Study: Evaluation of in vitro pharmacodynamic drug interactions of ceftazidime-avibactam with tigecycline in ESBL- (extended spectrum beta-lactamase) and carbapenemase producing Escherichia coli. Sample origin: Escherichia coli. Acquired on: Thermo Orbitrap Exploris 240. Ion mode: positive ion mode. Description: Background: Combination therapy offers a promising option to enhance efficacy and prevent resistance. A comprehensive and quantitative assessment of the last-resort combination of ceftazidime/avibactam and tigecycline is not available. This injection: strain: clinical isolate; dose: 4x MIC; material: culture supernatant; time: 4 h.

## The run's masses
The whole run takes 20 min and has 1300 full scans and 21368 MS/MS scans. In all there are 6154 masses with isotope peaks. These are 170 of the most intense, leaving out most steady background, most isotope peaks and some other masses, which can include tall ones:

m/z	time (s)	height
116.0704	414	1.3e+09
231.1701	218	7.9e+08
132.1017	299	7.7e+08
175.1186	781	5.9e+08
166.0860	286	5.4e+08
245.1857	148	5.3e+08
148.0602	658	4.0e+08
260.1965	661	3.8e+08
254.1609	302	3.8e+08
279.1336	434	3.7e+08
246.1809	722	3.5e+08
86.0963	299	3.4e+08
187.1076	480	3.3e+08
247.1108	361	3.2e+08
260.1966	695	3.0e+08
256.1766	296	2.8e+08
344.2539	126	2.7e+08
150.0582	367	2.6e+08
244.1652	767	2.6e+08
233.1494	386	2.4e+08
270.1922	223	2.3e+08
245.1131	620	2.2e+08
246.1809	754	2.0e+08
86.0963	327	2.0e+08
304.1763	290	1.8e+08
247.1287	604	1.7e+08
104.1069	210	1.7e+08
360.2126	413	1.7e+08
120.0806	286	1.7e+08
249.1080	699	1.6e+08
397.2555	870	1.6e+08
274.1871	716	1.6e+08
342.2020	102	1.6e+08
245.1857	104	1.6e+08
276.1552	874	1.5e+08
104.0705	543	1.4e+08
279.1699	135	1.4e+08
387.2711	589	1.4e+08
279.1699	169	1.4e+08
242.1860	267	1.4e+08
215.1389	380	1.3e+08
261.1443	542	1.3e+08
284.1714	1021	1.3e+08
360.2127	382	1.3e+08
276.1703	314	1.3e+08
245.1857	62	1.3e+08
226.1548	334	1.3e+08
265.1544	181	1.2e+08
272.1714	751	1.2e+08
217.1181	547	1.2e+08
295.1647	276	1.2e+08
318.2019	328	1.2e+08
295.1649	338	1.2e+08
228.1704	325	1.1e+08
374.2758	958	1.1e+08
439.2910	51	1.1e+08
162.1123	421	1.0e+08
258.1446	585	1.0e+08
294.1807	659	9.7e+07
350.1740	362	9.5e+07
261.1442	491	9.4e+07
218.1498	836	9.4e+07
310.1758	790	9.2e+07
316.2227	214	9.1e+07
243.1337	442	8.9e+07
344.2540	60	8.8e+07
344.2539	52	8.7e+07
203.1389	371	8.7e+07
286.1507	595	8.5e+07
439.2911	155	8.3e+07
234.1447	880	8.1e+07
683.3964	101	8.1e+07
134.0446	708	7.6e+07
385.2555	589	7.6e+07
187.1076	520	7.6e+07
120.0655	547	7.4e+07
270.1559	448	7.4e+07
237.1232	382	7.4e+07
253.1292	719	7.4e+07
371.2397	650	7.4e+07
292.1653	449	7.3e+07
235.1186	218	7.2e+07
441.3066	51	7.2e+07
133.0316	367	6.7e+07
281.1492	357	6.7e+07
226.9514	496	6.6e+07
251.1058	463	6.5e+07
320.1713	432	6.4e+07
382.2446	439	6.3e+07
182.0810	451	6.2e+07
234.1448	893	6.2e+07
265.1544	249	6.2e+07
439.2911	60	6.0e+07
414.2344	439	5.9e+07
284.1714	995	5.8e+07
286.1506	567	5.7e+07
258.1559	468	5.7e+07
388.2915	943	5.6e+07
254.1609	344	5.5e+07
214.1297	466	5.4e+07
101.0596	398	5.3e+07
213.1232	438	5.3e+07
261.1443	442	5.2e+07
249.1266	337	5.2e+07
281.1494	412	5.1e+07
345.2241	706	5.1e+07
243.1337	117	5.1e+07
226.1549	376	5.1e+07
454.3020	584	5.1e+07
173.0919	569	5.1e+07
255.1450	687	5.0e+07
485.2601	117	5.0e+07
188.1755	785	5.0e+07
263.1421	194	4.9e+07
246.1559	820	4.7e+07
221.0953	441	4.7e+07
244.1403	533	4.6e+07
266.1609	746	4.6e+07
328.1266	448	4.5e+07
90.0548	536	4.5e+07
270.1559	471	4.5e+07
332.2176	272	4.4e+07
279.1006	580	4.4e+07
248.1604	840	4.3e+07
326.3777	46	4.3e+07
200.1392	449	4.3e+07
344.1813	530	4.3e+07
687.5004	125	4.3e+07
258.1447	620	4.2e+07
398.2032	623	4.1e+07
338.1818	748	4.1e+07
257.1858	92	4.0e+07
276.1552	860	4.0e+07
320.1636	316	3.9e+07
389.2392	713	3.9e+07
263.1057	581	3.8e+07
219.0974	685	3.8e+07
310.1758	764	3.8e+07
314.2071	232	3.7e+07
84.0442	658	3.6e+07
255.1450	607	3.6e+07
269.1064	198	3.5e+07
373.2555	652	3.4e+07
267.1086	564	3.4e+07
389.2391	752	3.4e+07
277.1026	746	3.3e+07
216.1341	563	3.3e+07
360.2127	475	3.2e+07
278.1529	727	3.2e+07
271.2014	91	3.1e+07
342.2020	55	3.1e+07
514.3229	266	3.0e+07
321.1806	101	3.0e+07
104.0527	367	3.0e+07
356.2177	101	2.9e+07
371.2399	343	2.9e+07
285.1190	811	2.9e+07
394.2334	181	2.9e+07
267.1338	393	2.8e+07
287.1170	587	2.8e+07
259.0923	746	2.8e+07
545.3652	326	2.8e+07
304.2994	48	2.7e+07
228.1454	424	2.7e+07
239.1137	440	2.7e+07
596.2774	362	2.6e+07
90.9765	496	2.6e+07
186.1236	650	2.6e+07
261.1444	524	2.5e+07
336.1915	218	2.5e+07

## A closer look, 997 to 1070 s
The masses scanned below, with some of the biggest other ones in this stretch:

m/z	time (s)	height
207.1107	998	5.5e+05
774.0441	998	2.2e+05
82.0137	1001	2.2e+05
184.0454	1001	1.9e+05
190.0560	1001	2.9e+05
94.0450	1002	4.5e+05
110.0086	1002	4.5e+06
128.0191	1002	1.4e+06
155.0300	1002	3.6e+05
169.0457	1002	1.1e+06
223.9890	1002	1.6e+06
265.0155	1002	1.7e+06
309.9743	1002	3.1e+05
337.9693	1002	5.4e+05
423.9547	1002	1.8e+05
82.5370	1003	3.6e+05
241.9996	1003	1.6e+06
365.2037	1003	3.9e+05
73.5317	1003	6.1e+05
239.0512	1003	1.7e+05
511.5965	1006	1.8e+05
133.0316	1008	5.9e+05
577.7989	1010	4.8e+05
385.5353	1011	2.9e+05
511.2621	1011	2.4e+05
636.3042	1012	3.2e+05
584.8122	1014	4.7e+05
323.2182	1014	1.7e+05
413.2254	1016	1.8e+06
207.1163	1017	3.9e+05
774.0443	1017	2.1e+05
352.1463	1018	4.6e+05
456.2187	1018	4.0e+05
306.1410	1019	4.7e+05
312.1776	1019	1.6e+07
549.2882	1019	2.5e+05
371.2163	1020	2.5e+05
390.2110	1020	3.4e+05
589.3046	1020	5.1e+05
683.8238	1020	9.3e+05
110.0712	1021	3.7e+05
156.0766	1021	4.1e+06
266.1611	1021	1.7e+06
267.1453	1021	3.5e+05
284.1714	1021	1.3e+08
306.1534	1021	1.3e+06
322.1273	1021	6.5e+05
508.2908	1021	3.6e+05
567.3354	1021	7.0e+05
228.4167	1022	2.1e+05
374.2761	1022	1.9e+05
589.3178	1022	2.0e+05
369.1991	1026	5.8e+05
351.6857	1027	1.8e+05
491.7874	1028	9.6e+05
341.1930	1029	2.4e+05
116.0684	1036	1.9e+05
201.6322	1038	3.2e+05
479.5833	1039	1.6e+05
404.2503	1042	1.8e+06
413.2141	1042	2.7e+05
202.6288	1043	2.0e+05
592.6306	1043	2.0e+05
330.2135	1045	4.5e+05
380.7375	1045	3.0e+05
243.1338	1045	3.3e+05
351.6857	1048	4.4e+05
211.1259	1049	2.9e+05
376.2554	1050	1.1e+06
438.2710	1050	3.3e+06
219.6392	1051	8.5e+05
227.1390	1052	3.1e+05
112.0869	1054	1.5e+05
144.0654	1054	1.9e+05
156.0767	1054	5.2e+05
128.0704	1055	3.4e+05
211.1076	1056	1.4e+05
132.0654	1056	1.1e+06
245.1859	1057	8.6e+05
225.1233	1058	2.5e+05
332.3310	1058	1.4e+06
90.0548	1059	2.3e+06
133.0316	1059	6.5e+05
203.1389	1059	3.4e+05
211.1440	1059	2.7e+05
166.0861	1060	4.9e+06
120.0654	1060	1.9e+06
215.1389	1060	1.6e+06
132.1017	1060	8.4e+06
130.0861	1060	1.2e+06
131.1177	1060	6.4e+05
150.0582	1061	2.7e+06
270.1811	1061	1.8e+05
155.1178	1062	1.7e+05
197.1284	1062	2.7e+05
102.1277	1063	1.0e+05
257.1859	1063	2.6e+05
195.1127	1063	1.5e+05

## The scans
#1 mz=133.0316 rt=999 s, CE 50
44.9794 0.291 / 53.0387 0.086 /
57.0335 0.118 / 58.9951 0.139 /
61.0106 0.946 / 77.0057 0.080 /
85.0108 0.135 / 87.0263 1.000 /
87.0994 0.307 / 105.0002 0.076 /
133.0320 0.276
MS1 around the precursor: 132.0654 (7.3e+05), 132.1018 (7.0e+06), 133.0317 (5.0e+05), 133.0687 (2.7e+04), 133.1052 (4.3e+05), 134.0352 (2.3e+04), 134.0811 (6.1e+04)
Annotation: Ion C5H9O2S+, likely [M+H]+ of C5H8O2S; structure open. (p = 0.73) The spectrum may be mixed.
Structure candidates for C5H8O2S [M+H]+, most likely first: 3-methylsulfanyloxolan-2-one, CSC1CCOC1=O (0.19); none of these (0.81)
Peak formulas, by exact mass: 44.9794 = CHS+ (loss of C4H8O2); 53.0387 = C4H5+ (loss of CH4O2S); 57.0335 = C3H5O+ (loss of C2H4OS); 58.9951 = C2H3S+ (loss of C3H6O2); 61.0106 = C2H5S+ (loss of C3H4O2); 77.0057 = C2H5OS+ (loss of C3H4O); 85.0108 = C4H5S+ (loss of CH4O2); 87.0263 = C4H7S+ (loss of CH2O2); 105.0002 = C3H5O2S+ (loss of C2H4); 133.0320 = C5H9O2S+ precursor

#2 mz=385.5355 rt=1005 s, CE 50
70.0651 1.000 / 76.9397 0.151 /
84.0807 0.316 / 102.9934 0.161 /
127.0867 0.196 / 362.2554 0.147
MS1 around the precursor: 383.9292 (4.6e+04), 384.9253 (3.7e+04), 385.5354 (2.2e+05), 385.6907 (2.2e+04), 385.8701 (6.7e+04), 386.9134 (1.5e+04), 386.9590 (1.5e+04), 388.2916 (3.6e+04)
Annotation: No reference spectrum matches. Formula: undetermined. Low-mass fragments fit 127.0867 C6H11N2O+, 84.0807 C5H10N+, 70.0651 C4H8N+. Often a marker: 84.0807 (lysine or pipecolate immonium), 70.0651 (proline immonium); isomers are possible.

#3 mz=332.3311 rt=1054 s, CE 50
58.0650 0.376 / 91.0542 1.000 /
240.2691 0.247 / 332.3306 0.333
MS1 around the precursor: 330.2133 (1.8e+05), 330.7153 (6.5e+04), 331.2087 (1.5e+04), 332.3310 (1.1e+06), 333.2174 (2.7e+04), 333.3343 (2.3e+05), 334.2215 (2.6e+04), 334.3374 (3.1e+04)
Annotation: Composition C23H42N+; not identified further. (p = 1.00). Class: Benzene and substituted derivatives.
Peak formulas, by exact mass: 58.0650 = C3H8N+; 91.0542 = C7H7+; 240.2691 = C16H34N+ (loss of C7H8); 332.3306 = C23H42N+ precursor

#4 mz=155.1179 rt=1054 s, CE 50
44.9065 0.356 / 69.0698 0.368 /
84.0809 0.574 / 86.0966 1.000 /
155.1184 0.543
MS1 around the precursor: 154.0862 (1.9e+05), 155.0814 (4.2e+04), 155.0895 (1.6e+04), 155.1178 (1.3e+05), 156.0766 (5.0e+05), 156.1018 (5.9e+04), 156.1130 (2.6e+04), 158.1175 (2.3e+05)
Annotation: Ion C8H15N2O+, likely [M+H]+ of C8H14N2O; structure open. (p = 0.91).
Peak formulas, by exact mass: 69.0698 = C5H9+ (loss of C3H6N2O); 84.0809 = C5H10N+ (loss of C3H5NO); 86.0966 = C5H12N+ (loss of C3H3NO); 155.1184 = C8H15N2O+ precursor

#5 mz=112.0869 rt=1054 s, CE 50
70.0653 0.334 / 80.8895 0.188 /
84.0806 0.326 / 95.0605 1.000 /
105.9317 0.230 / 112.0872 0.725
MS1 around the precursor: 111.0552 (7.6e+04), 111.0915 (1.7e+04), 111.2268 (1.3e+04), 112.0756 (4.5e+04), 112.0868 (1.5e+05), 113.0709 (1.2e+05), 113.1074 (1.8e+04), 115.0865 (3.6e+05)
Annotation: Composition C5H10N3+; not identified further. (p = 1.00).
Peak formulas, by exact mass: 70.0653 = C4H8N+ (loss of CH2N2); 95.0605 = C5H7N2+ (loss of NH3); 112.0872 = C5H10N3+ precursor

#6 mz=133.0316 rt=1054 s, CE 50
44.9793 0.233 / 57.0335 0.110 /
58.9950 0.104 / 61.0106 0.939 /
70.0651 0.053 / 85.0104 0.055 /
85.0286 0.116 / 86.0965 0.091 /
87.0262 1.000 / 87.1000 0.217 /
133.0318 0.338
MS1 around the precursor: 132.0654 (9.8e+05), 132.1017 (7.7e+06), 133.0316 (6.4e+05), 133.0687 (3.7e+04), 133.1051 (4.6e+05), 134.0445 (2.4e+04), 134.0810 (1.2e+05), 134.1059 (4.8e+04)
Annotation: Composition C5H9O2S+; not identified further. (p = 1.00).
Peak formulas, by exact mass: 44.9793 = CHS+ (loss of C4H8O2); 57.0335 = C3H5O+ (loss of C2H4OS); 58.9950 = C2H3S+ (loss of C3H6O2); 61.0106 = C2H5S+ (loss of C3H4O2); 85.0104 = C4H5S+ (loss of CH4O2); 85.0286 = C4H5O2+ (loss of CH4S); 87.0262 = C4H7S+ (loss of CH2O2); 133.0318 = C5H9O2S+ precursor

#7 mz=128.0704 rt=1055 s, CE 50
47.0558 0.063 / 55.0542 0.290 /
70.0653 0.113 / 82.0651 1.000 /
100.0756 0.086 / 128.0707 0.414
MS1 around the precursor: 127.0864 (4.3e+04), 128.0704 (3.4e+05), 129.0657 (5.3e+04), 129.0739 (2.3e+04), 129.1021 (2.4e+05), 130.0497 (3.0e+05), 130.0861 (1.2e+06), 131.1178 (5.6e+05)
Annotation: Composition C6H10NO2+; not identified further. (p = 1.00).
Structure candidates, most likely first: O=C(O)C1=NCCCC1 as [M+H]+ (0.31); Isoguvacine, O=C(O)C1=CCNCC1 as [M+H]+ (0.07); O=C(O)C1CCC(O)CN1 as [M+H-H2O]+ (0.04); 4-Methylene-proline, C=C1CNC(C(=O)O)C1 as [M+H]+ (0.04); none of these (0.54)
Peak formulas, by exact mass: 55.0542 = C4H7+ (loss of C2H3NO2); 70.0653 = C4H8N+ (loss of C2H2O2); 82.0651 = C5H8N+ (loss of CH2O2); 100.0756 = C5H10NO+ (loss of CO); 128.0707 = C6H10NO2+ precursor

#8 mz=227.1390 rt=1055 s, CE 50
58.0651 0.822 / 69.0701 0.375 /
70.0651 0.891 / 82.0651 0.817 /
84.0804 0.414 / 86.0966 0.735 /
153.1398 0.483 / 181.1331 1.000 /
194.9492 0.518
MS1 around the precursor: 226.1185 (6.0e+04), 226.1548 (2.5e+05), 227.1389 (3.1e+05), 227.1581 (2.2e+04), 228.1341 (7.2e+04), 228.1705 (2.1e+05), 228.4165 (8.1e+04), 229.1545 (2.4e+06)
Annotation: Ion C11H19N2O3+, likely [M+H]+ of C11H18N2O3; structure open. (p = 0.93).
Structure candidates for C11H18N2O3 [M+H]+, most likely first: cyclo(L-Leu-L-4-Hyp), CC(C)CC1NC(=O)C2CC(O)CN2C1=O (0.12); CC(C)CC1NC(=O)C2C(O)CCN2C1=O (0.10); CCC(C)C1NC(=O)C2C(O)CCN2C1=O (0.07); CCC(C)C1NC(=O)C2CCC(O)N2C1=O (0.04); Staphyloamide A, CCC(C)C1NC(=O)C2(O)CCCN2C1=O (0.04); none of these (0.63)
Peak formulas, by exact mass: 58.0651 = C3H8N+; 69.0701 = C5H9+; 70.0651 = C4H8N+; 82.0651 = C5H8N+; 84.0804 = C5H10N+; 86.0966 = C5H12N+; 181.1331 = C10H17N2O+ (loss of CH2O2)

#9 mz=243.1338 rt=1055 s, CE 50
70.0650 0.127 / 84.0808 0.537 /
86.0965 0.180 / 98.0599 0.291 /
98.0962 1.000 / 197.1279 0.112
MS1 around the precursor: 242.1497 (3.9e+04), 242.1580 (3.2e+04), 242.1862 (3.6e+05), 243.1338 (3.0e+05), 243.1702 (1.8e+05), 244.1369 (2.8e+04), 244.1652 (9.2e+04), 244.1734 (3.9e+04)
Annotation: Composition C11H19N2O4+; not identified further. (p = 0.99).
Peak formulas, by exact mass: 70.0650 = C4H8N+; 84.0808 = C5H10N+; 86.0965 = C5H12N+; 98.0599 = C5H8NO+; 98.0962 = C6H12N+; 197.1279 = C10H17N2O2+ (loss of CH2O2)

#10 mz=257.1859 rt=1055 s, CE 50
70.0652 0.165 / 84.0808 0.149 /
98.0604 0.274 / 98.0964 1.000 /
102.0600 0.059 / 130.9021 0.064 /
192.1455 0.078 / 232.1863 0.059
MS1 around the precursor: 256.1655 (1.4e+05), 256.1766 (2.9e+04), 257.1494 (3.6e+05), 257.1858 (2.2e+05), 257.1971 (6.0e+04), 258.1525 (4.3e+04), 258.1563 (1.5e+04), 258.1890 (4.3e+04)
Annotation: Composition C13H25N2O3+; not identified further. (p = 0.97).
Peak formulas, by exact mass: 70.0652 = C4H8N+; 84.0808 = C5H10N+; 98.0604 = C5H8NO+; 98.0964 = C6H12N+

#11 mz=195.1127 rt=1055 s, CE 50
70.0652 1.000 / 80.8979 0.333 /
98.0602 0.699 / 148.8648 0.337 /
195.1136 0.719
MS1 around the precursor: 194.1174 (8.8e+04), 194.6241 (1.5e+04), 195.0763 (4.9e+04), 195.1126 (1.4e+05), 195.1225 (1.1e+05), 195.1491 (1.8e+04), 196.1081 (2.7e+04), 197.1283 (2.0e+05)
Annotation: Composition C10H15N2O2+; not identified further. (p = 0.99).
Peak formulas, by exact mass: 70.0652 = C4H8N+; 98.0602 = C5H8NO+ (loss of C5H7NO); 195.1136 = C10H15N2O2+ precursor

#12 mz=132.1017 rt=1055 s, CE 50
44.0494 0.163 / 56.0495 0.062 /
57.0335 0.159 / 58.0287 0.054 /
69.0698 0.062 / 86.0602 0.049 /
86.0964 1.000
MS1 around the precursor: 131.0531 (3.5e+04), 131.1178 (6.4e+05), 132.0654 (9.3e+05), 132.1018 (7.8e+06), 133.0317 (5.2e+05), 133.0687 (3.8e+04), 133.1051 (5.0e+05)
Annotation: Formula C6H13NO2, ion [M+H]+. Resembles Leucine (CC(C)CC(N)C(=O)O) but not peak for peak; possibly an isomer. The isomer Norleucine (CCCCC(N)C(=O)O) fits about as well.
Peak formulas, by exact mass: 44.0494 = C2H6N+ (loss of C4H8O2); 69.0698 = C5H9+ (loss of CH5NO2); 86.0964 = C5H12N+ (loss of CH2O2)

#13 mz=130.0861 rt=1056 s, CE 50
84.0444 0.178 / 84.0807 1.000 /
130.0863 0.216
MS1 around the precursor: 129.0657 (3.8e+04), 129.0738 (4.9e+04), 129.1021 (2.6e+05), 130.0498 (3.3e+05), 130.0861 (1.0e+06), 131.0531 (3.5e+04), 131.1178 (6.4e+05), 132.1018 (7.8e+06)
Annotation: Ion C6H12NO2+, likely [M+H]+ of C6H11NO2; structure open. (p = 0.99). Class: Carboxylic acids and derivatives.
Structure candidates for C6H11NO2 [M+H]+, most likely first: Pipecolic acid, O=C(O)C1CCCCN1 (0.35); none of these (0.65)
Peak formulas, by exact mass: 84.0444 = C4H6NO+ (loss of C2H6O); 84.0807 = C5H10N+ (loss of CH2O2); 130.0863 = C6H12NO2+ precursor

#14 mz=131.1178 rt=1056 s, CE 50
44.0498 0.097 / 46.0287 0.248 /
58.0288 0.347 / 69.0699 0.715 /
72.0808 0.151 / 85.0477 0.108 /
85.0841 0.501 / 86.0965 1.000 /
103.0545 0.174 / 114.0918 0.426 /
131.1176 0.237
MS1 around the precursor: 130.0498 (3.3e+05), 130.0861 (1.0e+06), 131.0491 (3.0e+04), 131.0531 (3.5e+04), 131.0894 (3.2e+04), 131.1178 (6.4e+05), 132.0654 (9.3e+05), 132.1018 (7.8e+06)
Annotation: Ion C6H15N2O+, likely [M+H]+ of C6H14N2O; structure open. (p = 0.97).
Structure candidates for C6H14N2O [M+H]+, most likely first: N-(5-aminopentyl)formamide, NCCCCCNC=O (0.45); none of these (0.55)
Peak formulas, by exact mass: 44.0498 = C2H6N+ (loss of C4H9NO); 46.0287 = CH4NO+ (loss of C5H11N); 58.0288 = C2H4NO+ (loss of C4H11N); 69.0699 = C5H9+ (loss of CH6N2O); 72.0808 = C4H10N+ (loss of C2H5NO); 86.0965 = C5H12N+ (loss of CH3NO); 114.0918 = C6H12NO+ (loss of NH3); 131.1176 = C6H15N2O+ precursor

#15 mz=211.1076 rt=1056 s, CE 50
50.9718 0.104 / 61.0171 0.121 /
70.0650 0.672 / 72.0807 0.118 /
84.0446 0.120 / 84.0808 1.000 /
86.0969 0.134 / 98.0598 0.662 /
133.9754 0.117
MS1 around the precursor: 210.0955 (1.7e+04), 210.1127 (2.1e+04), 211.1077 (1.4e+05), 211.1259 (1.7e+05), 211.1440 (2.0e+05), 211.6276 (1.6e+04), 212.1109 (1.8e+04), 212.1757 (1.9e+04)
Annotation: Composition C10H15N2O3+; not identified further. (p = 1.00).
Peak formulas, by exact mass: 70.0650 = C4H8N+; 72.0807 = C4H10N+; 84.0446 = C4H6NO+; 84.0808 = C5H10N+; 86.0969 = C5H12N+; 98.0598 = C5H8NO+

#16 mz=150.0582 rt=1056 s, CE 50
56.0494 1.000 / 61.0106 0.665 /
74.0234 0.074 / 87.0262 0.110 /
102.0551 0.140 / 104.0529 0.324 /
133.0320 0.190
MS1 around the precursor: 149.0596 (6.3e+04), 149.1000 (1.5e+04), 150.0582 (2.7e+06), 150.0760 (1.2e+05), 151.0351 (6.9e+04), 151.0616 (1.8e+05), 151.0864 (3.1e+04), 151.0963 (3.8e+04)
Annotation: C5H11NO2S, seen as [M+H]+. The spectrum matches Methionine, CSCCC(N)C(=O)O (MSI level 2).
Peak formulas, by exact mass: 56.0494 = C3H6N+ (loss of C2H6O2S); 61.0106 = C2H5S+ (loss of C3H7NO2); 74.0234 = C2H4NO2+ (loss of C3H8S); 87.0262 = C4H7S+ (loss of CH5NO2); 102.0551 = C4H8NO2+ (loss of CH4S); 104.0529 = C4H10NS+ (loss of CH2O2); 133.0320 = C5H9O2S+ (loss of NH3)

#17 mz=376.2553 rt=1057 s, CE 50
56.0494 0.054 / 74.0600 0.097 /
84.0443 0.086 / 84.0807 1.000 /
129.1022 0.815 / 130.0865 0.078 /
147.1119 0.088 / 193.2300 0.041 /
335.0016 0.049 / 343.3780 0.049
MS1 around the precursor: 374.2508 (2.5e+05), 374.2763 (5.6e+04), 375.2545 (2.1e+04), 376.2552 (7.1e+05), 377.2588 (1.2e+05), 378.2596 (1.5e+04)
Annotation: Ion C16H34N5O5+, likely [M+H]+ of C16H33N5O5; structure open. (p = 0.99). Class: Polypeptides.
Structure candidates for C16H33N5O5 [M+H]+, most likely first: lysylthreonyllysine, CC(O)C(NC(=O)C(N)CCCCN)C(=O)NC(CCCCN)C(=O)O (0.21); threonyllysyllysine, CC(O)C(N)C(=O)NC(CCCCN)C(=O)NC(CCCCN)C(=O)O (0.06); none of these (0.73)
Peak formulas, by exact mass: 56.0494 = C3H6N+; 74.0600 = C3H8NO+; 84.0443 = C4H6NO+; 84.0807 = C5H10N+; 129.1022 = C6H13N2O+; 130.0865 = C6H12NO2+; 147.1119 = C6H15N2O2+

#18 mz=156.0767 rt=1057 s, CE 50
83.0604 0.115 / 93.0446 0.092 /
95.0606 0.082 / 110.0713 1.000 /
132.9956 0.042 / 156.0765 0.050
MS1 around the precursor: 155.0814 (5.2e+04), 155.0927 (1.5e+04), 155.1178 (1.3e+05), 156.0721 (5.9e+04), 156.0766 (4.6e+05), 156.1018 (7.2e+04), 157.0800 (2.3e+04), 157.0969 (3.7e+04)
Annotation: Composition C6H10N3O2+; not identified further. (p = 1.00). Class: Carboxylic acids and derivatives. Possibly formed in the source.
Peak formulas, by exact mass: 83.0604 = C4H7N2+ (loss of C2H3NO2); 93.0446 = C5H5N2+ (loss of CH5NO2); 95.0606 = C5H7N2+ (loss of CH3NO2); 110.0713 = C5H8N3+ (loss of CH2O2); 156.0765 = C6H10N3O2+ precursor

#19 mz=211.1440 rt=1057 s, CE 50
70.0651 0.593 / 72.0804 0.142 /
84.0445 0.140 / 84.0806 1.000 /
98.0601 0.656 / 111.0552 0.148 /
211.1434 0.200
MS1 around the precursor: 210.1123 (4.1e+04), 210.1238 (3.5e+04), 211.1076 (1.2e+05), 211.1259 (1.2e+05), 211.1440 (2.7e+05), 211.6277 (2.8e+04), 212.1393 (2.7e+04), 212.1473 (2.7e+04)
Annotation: Composition C11H19N2O2+; not identified further. Possibly formed in the source. (p = 1.00).
Peak formulas, by exact mass: 70.0651 = C4H8N+; 72.0804 = C4H10N+; 84.0445 = C4H6NO+; 84.0806 = C5H10N+; 98.0601 = C5H8NO+; 111.0552 = C5H7N2O+; 211.1434 = C11H19N2O2+ precursor

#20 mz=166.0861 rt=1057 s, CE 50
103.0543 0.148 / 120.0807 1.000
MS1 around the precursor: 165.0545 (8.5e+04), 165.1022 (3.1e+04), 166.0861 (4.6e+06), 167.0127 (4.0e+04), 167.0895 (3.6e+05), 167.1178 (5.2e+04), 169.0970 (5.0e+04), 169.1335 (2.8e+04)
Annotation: [M+H]+ of Phenylalanine (C9H11NO2); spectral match. NC(Cc1ccccc1)C(=O)O A positional isomer or stereoisomer could give the same spectrum.
Peak formulas, by exact mass: 103.0543 = C8H7+ (loss of CH5NO2); 120.0807 = C8H10N+ (loss of CH2O2)

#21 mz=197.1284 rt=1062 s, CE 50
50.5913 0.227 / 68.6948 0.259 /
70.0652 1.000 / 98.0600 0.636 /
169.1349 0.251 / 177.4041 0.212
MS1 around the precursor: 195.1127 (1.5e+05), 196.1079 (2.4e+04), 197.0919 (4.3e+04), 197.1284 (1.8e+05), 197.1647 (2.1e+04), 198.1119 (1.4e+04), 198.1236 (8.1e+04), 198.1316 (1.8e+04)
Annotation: Ion C10H17N2O2+, likely [M+H]+ of C10H16N2O2; structure open. (p = 0.71).
Peak formulas, by exact mass: 70.0652 = C4H8N+; 98.0600 = C5H8NO+ (loss of C5H9NO)

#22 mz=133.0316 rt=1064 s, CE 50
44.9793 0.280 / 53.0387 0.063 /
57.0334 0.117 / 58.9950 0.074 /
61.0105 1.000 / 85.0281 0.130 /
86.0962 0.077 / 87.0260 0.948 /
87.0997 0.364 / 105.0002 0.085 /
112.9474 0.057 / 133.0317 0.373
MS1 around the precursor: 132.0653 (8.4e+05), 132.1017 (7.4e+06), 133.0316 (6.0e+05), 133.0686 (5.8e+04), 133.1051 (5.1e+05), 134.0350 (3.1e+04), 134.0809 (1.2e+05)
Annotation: Ion C5H9O2S+, likely [M+H]+ of C5H8O2S; structure open. (p = 0.73) The spectrum may be mixed.
Structure candidates for C5H8O2S [M+H]+, most likely first: 3-methylsulfanyloxolan-2-one, CSC1CCOC1=O (0.19); none of these (0.81)
Peak formulas, by exact mass: 44.9793 = CHS+ (loss of C4H8O2); 53.0387 = C4H5+ (loss of CH4O2S); 57.0334 = C3H5O+ (loss of C2H4OS); 58.9950 = C2H3S+ (loss of C3H6O2); 61.0105 = C2H5S+ (loss of C3H4O2); 85.0281 = C4H5O2+ (loss of CH4S); 87.0260 = C4H7S+ (loss of CH2O2); 105.0002 = C3H5O2S+ (loss of C2H4); 133.0317 = C5H9O2S+ precursor

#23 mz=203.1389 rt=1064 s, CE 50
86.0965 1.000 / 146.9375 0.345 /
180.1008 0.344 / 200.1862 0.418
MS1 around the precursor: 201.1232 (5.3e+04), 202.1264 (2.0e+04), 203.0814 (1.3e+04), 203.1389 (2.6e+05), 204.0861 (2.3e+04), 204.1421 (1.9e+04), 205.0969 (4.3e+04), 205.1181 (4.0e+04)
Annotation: Ion formula probably C9H19N2O3+. Some main peaks are unassigned, so the spectrum may be mixed.

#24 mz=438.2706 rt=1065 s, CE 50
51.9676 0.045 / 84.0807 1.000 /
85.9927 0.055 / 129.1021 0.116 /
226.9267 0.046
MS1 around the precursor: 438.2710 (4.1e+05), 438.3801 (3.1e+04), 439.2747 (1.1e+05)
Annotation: Ion formula probably C21H36N5O5+. (p = 0.79).
Structure candidates for C21H35N5O5 [M+H]+, most likely first: Lysyl-tyrosyl-lysine acetate, NCCCCC(N)C(=O)NC(Cc1ccc(O)cc1)C(=O)NC(CCCCN)C(=O)O (0.20); Lys-Lys-Tyr, NCCCCC(N)C(=O)NC(CCCCN)C(=O)NC(Cc1ccc(O)cc1)C(=O)O (0.06); none of these (0.74)
Peak formulas, by exact mass: 84.0807 = C5H10N+; 129.1021 = C6H13N2O+

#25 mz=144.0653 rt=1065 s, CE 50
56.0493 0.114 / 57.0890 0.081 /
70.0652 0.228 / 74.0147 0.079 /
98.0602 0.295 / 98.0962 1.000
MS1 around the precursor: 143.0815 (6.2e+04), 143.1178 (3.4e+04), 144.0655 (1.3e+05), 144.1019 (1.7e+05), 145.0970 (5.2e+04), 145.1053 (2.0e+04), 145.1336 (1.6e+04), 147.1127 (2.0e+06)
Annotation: Ion C6H10NO3+, likely [M+H]+ of C6H9NO3; structure open. Some main peaks are unassigned, so the spectrum may be mixed. The spectrum may be mixed.

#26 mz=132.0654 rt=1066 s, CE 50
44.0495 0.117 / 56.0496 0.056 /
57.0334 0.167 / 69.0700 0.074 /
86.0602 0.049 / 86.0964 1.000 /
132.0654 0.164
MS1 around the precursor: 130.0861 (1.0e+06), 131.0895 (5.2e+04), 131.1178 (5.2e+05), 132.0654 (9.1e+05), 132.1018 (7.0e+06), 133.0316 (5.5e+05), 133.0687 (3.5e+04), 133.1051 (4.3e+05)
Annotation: Composition C5H10NO3+; not identified further. Some main peaks are unassigned, so the spectrum may be mixed. The spectrum may be mixed.

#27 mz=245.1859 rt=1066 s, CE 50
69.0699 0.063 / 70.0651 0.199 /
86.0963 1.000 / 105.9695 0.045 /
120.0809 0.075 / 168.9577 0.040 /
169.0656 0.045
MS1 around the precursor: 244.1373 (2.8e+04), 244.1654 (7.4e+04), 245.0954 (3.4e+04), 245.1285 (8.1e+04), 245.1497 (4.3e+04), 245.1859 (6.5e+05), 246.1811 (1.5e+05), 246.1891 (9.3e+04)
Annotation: Tentatively H-Leu-Ile-OH, CCC(C)C(NC(=O)C(N)CC(C)C)C(=O)O or a related isomer (C12H24N2O3, [M+H]+). (p = 0.57). Class: Carboxylic acids and derivatives.
Peak formulas, by exact mass: 69.0699 = C5H9+; 70.0651 = C4H8N+; 86.0963 = C5H12N+; 120.0809 = C8H10N+

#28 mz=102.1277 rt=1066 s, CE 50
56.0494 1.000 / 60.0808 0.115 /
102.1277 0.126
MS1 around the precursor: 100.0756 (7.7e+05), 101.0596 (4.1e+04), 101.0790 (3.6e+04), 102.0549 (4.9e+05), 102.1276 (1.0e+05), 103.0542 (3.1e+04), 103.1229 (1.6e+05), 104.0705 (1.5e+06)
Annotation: Ion C6H16N+, likely [M+H]+ of C6H15N; structure open. The spectrum may be mixed.

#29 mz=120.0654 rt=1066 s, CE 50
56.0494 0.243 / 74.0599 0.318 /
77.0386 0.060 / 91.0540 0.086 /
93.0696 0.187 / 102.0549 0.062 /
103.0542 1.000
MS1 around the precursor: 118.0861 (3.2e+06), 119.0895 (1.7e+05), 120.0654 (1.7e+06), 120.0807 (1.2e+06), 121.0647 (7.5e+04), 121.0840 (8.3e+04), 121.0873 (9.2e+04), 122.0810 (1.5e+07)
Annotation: Composition C4H10NO3+; not identified further.

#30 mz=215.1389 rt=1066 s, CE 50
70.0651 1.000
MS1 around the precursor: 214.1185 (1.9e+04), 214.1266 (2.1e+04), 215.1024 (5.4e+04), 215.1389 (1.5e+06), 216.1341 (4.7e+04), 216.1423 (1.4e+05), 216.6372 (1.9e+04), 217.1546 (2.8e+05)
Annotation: Likely H-Pro-Val-OH, CC(C)C(NC(=O)C1CCCN1)C(=O)O or a close isomer (C10H18N2O3, [M+H]+). (p = 0.78). Class: Carboxylic acids and derivatives.
Peak formulas, by exact mass: 70.0651 = C4H8N+

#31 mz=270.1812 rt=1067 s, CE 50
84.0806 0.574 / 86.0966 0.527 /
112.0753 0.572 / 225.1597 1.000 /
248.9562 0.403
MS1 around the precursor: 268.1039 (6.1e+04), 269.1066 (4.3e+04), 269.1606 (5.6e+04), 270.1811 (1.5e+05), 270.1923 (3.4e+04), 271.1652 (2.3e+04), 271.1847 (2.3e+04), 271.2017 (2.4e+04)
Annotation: Composition C13H24N3O3+; not identified further. A better scan would help confirm this. (p = 0.92).
Peak formulas, by exact mass: 84.0806 = C5H10N+; 86.0966 = C5H12N+; 112.0753 = C6H10NO+; 225.1597 = C12H21N2O2+ (loss of CH3NO)

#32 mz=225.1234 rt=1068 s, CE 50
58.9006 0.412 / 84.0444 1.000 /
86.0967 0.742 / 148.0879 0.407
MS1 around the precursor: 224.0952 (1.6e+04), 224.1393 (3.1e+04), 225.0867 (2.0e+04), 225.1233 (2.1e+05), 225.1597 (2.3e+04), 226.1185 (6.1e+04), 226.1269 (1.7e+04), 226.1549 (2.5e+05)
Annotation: Ion formula probably C11H17N2O3+. (p = 0.52).
Structure candidates for C11H18N2O4 [M+H-H2O]+, most likely first: Pyroglutamylleucine, CC(C)CC(NC(=O)C1CCC(=O)N1)C(=O)O (0.15); none of these (0.85)
Peak formulas, by exact mass: 84.0444 = C4H6NO+; 86.0967 = C5H12N+; 148.0879 = C10H12O+•

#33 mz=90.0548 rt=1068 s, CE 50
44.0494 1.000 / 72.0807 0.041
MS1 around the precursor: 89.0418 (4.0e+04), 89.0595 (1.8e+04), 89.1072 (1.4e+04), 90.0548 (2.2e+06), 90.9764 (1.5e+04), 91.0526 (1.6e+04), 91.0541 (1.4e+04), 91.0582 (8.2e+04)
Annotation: Ion C3H8NO2+, likely [M+H]+ of C3H7NO2; structure open. (p = 0.76).
Structure candidates for C3H7NO2 [M+H]+, most likely first: Alanine, CC(N)C(=O)O (0.34); Sarcosine, CNCC(=O)O (0.04); beta-Alanine, NCCC(=O)O (0.04); none of these (0.58)
Peak formulas, by exact mass: 44.0494 = C2H6N+ (loss of CH2O2)

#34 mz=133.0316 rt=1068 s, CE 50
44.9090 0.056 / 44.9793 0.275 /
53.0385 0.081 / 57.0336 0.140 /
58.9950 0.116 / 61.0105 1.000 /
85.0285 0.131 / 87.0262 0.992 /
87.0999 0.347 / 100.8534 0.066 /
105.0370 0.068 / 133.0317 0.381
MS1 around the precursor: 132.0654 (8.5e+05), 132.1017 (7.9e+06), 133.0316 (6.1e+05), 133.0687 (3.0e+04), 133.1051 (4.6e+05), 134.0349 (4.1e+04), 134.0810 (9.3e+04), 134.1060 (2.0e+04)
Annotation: Ion C5H9O2S+, likely [M+H]+ of C5H8O2S; structure open. (p = 0.73).
Structure candidates for C5H8O2S [M+H]+, most likely first: 3-methylsulfanyloxolan-2-one, CSC1CCOC1=O (0.19); none of these (0.81)
Peak formulas, by exact mass: 44.9793 = CHS+ (loss of C4H8O2); 53.0385 = C4H5+ (loss of CH4O2S); 57.0336 = C3H5O+ (loss of C2H4OS); 58.9950 = C2H3S+ (loss of C3H6O2); 61.0105 = C2H5S+ (loss of C3H4O2); 85.0285 = C4H5O2+ (loss of CH4S); 87.0262 = C4H7S+ (loss of CH2O2); 105.0370 = C4H9OS+ (loss of CO); 133.0317 = C5H9O2S+ precursor

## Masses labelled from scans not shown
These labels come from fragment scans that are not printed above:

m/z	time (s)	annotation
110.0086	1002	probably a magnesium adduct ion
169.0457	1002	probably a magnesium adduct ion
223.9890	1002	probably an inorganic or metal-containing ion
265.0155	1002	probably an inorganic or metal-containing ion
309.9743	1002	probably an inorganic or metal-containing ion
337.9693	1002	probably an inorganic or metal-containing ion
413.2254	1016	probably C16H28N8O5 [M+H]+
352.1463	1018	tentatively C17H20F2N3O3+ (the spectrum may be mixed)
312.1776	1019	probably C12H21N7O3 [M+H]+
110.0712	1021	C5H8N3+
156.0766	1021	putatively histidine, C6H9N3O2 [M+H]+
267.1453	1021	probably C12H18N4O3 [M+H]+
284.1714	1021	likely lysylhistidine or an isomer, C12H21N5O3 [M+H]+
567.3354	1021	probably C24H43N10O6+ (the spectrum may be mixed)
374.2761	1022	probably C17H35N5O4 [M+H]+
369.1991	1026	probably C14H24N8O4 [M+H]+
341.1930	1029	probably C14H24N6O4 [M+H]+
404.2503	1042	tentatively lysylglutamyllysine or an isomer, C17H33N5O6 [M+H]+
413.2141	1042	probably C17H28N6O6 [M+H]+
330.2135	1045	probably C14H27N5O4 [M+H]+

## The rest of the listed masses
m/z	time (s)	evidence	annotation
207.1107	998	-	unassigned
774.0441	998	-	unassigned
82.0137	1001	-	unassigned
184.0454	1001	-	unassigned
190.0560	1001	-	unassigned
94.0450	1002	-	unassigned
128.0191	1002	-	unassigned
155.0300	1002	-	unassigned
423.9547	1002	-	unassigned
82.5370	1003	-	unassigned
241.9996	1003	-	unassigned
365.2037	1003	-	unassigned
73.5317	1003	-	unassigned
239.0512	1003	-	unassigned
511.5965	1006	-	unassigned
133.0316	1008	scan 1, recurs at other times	probably C5H8O2S [M+H]+ (the spectrum may be mixed) (perhaps background, or a peak's tail)
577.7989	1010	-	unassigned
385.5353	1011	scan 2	unassigned
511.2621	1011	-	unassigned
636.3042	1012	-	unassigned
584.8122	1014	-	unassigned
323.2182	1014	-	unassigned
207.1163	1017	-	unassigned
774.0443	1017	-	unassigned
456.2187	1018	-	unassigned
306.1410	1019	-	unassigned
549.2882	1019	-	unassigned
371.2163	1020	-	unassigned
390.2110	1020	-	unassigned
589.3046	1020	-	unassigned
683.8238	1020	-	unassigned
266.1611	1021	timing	probably [M+H-H2O]+ of the molecule that gives 284.1714 (likely lysylhistidine or an isomer)
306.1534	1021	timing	probably [M+Na]+ of the molecule that gives 284.1714 (likely lysylhistidine or an isomer)
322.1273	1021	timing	probably [M+K]+ of the molecule that gives 284.1714 (likely lysylhistidine or an isomer)
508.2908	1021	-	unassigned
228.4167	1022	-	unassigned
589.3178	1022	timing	probably [2M+Na]+ of the molecule that gives 284.1714 (likely lysylhistidine or an isomer)
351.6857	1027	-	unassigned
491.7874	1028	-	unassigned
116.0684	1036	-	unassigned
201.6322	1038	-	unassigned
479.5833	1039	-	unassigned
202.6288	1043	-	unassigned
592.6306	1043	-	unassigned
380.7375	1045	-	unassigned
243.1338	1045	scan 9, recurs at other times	C11H19N2O4+ (perhaps background, or a peak's tail)
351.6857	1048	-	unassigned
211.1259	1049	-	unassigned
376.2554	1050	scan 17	probably C16H33N5O5 [M+H]+
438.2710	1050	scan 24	tentatively C21H36N5O5+
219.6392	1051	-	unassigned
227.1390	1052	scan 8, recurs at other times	probably C11H18N2O3 [M+H]+ (perhaps background, or a peak's tail)
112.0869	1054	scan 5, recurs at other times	C5H10N3+ (perhaps background, or a peak's tail)
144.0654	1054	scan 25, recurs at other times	probably C6H9NO3 [M+H]+ (the spectrum may be mixed) (perhaps background, or a peak's tail)
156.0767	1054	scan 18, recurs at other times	C6H10N3O2+ (perhaps background, or a peak's tail)
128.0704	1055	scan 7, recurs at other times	C6H10NO2+ (perhaps background, or a peak's tail)
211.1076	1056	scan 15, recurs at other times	C10H15N2O3+ (perhaps background, or a peak's tail)
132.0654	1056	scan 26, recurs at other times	probably C5H10NO3+ (the spectrum may be mixed) (perhaps background, or a peak's tail)
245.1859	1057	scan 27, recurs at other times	tentatively H-Leu-Ile-OH or an isomer, C12H24N2O3 [M+H]+ (perhaps background, or a peak's tail)
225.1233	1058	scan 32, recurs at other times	tentatively C11H17N2O3+ (perhaps background, or a peak's tail)
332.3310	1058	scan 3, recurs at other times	C23H42N+ (perhaps background, or a peak's tail)
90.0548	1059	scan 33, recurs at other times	probably C3H7NO2 [M+H]+ (perhaps background, or a peak's tail)
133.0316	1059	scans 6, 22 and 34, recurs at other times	probably C5H8O2S [M+H]+ (the spectrum may be mixed) (perhaps background, or a peak's tail)
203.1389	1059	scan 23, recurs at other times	tentatively C9H19N2O3+ (the spectrum may be mixed) (perhaps background, or a peak's tail)
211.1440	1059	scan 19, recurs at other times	C11H19N2O2+ (perhaps background, or a peak's tail)
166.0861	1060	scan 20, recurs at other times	putatively Phenylalanine, C9H11NO2 [M+H]+ (perhaps background, or a peak's tail)
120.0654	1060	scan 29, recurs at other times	probably C4H10NO3+ (perhaps background, or a peak's tail)
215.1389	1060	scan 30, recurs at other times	likely H-Pro-Val-OH or an isomer, C10H18N2O3 [M+H]+ (perhaps background, or a peak's tail)
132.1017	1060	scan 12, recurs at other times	tentatively Leucine or an isomer, C6H13NO2 [M+H]+ (perhaps background, or a peak's tail)
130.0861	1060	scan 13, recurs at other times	probably C6H11NO2 [M+H]+ (perhaps background, or a peak's tail)
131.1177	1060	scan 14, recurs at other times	probably C6H14N2O [M+H]+ (perhaps background, or a peak's tail)
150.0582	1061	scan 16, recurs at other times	putatively Methionine, C5H11NO2S [M+H]+ (perhaps background, or a peak's tail)
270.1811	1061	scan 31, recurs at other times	probably C13H24N3O3+ (perhaps background, or a peak's tail)
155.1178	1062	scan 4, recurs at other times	probably C8H14N2O [M+H]+ (perhaps background, or a peak's tail)
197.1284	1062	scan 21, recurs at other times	probably C10H16N2O2 [M+H]+ (perhaps background, or a peak's tail)
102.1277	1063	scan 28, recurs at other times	probably C6H15N [M+H]+ (the spectrum may be mixed) (perhaps background, or a peak's tail)
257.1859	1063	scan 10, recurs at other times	C13H25N2O3+ (perhaps background, or a peak's tail)
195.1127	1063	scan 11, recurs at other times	C10H15N2O2+ (perhaps background, or a peak's tail)

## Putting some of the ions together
- At 1021 s, 5 masses probably come from one molecule, likely lysylhistidine or an isomer (C12H21N5O3): 284.1714 [M+H]+, 306.1534 [M+Na]+, 322.1273 [M+K]+, 266.1611 [M+H-H2O]+ and 589.3178 [2M+Na]+.